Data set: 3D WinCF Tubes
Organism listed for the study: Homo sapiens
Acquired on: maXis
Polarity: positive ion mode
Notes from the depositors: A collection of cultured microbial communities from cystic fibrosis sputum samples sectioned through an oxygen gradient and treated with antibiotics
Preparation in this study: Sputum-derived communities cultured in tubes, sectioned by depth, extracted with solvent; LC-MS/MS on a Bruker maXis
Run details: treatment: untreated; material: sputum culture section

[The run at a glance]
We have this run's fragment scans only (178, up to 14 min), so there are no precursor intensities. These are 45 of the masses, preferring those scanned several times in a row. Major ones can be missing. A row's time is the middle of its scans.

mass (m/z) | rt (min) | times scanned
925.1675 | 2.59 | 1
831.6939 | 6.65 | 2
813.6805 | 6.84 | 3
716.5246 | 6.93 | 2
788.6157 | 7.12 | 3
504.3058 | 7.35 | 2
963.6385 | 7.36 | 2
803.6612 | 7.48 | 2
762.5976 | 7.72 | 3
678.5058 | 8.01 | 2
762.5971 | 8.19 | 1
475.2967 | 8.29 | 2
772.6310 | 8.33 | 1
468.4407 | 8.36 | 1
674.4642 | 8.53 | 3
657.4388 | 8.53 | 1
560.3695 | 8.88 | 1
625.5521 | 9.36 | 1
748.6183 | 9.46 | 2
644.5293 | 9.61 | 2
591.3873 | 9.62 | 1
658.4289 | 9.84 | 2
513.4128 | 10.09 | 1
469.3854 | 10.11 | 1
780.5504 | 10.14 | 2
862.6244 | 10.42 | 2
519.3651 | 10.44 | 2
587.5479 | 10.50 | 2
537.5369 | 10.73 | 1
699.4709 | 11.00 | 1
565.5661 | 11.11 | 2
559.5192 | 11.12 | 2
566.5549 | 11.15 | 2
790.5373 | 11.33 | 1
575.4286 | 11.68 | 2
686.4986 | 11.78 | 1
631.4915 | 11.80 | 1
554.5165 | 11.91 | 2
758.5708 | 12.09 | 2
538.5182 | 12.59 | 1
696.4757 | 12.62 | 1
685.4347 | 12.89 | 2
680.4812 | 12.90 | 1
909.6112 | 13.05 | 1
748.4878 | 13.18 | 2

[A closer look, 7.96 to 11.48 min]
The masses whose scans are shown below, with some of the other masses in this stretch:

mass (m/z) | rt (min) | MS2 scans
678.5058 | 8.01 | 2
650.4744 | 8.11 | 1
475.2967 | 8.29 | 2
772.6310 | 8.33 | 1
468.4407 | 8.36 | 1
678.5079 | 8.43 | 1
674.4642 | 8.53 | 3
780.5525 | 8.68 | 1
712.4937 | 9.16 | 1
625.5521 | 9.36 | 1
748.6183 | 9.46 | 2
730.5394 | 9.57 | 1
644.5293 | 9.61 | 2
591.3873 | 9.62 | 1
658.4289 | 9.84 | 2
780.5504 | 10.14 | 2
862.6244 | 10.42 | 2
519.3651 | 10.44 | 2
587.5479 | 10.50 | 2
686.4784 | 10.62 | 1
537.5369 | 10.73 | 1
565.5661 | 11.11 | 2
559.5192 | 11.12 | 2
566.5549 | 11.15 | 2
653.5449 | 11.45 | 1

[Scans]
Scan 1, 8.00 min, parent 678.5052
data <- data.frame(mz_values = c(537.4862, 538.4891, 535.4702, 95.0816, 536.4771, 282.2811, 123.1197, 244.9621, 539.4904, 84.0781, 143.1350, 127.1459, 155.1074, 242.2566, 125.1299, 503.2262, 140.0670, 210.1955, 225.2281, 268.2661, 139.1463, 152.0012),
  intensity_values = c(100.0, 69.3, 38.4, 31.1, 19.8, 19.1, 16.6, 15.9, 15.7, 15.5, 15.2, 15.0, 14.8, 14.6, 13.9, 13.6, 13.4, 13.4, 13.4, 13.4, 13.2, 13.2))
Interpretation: The ion is C36H73NO8P+. (p = 0.93). Likely class: Glycerophospholipids.
Peaks: 139.1463 = C10H19+ | 155.1074 = C9H15O2+ | 535.4702 = C34H63O4+ | 536.4771 = C30H67NO4P+ | 537.4862 = C34H65O4+

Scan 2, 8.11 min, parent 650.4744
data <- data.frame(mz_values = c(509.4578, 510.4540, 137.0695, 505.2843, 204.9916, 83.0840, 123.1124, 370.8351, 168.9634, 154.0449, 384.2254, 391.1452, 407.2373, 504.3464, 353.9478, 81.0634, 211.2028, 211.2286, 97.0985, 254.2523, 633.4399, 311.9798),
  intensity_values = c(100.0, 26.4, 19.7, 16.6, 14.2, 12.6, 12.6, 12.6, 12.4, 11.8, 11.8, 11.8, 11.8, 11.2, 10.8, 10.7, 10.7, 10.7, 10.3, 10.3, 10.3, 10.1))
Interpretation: [M+H]+ of PE 29:0, C34H68NO8P (rule-based lipid annotation).
Peaks: 83.0840 = C6H11+ | 504.3464 = C26H51NO6P+ | 509.4578 = C32H61O4+

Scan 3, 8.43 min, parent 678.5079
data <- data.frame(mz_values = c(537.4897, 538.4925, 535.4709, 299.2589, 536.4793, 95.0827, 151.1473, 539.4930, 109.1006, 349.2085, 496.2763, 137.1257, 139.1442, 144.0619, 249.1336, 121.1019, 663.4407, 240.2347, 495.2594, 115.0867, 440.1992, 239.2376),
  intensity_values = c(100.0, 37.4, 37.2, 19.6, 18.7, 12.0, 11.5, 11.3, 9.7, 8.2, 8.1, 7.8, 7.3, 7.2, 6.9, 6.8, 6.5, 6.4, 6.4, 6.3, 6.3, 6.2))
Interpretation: The ion is C36H73NO8P+. (p = 0.98).
Peaks: 109.1006 = C8H13+ | 121.1019 = C9H13+ | 151.1473 = C11H19+ | 239.2376 = C16H31O+ | 299.2589 = C18H35O3+ | 535.4709 = C34H63O4+ | 536.4793 = C30H67NO4P+ | 537.4897 = C34H65O4+

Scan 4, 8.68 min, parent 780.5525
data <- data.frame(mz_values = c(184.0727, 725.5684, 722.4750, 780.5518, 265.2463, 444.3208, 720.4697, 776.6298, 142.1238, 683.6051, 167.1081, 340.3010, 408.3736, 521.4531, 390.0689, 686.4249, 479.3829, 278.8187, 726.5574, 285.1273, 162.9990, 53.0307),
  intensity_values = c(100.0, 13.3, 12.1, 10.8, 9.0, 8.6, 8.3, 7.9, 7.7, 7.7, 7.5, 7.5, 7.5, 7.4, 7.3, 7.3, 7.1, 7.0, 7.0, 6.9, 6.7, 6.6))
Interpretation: [M+H]+ of PC 36:5, C44H78NO8P (rule-based lipid annotation).
Peaks: 162.9990 = CH8O7P+ | 285.1273 = C21H17O+ | 340.3010 = C24H38N+ | 444.3208 = C24H47NO4P+ | 521.4531 = C33H61O4+ | 722.4750 = C40H69NO8P+ (loss of C4H10) | 780.5518 = precursor

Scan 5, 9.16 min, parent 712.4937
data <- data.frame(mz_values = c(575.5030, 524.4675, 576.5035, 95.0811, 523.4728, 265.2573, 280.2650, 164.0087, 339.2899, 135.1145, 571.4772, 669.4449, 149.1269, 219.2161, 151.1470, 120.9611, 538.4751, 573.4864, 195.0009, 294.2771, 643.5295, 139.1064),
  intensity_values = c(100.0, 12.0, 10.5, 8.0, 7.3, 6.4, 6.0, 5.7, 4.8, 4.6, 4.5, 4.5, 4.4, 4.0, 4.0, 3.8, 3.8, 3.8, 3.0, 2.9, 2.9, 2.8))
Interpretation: Tentative composition C39H71NO8P+. (p = 0.75). Likely class: Glycerophospholipids.
Peaks: 164.0087 = C4H7NO4P+ | 339.2899 = C21H39O3+ | 524.4675 = C32H62NO4+ | 575.5030 = C37H67O4+ | 669.4449 = C37H66O8P+ (loss of C2H5N)

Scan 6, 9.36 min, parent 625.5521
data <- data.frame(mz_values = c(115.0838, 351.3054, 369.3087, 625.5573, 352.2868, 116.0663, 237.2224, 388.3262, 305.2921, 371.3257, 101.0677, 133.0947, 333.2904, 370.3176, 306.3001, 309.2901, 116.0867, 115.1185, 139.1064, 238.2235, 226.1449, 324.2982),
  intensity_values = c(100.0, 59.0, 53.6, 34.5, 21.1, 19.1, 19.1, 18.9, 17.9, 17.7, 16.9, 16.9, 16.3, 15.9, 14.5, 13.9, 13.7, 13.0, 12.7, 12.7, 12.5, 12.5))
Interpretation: Tentative composition C37H73N2O5+.

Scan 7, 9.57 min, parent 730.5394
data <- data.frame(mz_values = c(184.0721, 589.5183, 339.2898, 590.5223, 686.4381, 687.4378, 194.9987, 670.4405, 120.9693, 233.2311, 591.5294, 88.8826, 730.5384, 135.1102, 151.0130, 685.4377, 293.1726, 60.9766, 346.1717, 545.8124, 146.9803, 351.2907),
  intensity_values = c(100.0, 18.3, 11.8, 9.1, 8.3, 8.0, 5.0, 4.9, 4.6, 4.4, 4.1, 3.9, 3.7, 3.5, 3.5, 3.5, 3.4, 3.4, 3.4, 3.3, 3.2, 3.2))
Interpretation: The ion is C40H77NO8P+. (p = 0.99). Likely class: Glycerophospholipids.
Peaks: 120.9693 = C2H2O4P+ | 339.2898 = C21H39O3+ | 589.5183 = C38H69O4+ | 730.5384 = precursor

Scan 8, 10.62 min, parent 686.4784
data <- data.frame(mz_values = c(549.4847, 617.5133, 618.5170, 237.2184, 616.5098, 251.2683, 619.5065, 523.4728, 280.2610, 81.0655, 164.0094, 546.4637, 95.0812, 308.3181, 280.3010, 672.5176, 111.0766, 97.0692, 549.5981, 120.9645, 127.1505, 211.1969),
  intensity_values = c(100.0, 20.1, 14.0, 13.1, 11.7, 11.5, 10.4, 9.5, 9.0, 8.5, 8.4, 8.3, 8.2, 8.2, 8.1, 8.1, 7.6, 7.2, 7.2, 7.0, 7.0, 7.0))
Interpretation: Tentative composition C37H69NO8P+. (p = 0.75).
Peaks: 164.0094 = C4H7NO4P+ | 237.2184 = C16H29O+ | 280.2610 = C18H34NO+ | 280.3010 = C19H38N+ | 523.4728 = C33H63O4+ | 546.4637 = C31H65NO4P+ | 549.4847 = C35H65O4+

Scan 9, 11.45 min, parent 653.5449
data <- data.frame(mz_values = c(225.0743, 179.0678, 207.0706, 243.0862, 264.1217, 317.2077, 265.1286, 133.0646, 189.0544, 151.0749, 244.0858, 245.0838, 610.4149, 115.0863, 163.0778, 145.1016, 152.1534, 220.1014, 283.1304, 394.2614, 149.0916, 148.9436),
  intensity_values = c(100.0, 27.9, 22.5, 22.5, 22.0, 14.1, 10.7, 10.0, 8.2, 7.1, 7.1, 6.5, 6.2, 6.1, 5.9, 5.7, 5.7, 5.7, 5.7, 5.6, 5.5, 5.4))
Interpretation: Fragments with one fitting formula: 145.1016 C11H13+, 115.0863 C5H11N2O+.

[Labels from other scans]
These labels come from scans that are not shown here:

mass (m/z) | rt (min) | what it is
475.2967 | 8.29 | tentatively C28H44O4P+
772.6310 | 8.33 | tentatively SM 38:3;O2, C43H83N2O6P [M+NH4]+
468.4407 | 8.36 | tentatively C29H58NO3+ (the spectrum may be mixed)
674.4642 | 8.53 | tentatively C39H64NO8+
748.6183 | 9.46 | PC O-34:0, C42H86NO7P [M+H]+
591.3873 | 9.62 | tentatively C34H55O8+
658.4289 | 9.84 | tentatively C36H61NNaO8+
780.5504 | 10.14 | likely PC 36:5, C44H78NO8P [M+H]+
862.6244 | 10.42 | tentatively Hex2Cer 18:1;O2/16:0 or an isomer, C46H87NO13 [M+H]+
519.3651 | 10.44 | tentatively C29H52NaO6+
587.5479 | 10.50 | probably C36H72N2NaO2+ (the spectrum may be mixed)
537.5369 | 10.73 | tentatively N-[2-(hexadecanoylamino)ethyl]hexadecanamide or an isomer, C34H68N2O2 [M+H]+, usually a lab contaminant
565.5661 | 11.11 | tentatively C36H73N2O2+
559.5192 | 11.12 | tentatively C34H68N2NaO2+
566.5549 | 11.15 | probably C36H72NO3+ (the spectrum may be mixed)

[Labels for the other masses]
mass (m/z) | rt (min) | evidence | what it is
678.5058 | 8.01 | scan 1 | C36H73NO8P+
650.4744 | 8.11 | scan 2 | PE 29:0, C34H68NO8P [M+H]+
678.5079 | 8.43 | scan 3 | C36H73NO8P+
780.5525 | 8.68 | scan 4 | PC 36:5, C44H78NO8P [M+H]+
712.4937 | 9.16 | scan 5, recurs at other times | tentatively C39H71NO8P+ (perhaps background, or a peak's tail)
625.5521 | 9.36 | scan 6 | tentatively C37H73N2O5+
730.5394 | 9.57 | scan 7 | C40H77NO8P+
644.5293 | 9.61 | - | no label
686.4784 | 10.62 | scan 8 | tentatively C37H69NO8P+
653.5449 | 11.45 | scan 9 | no label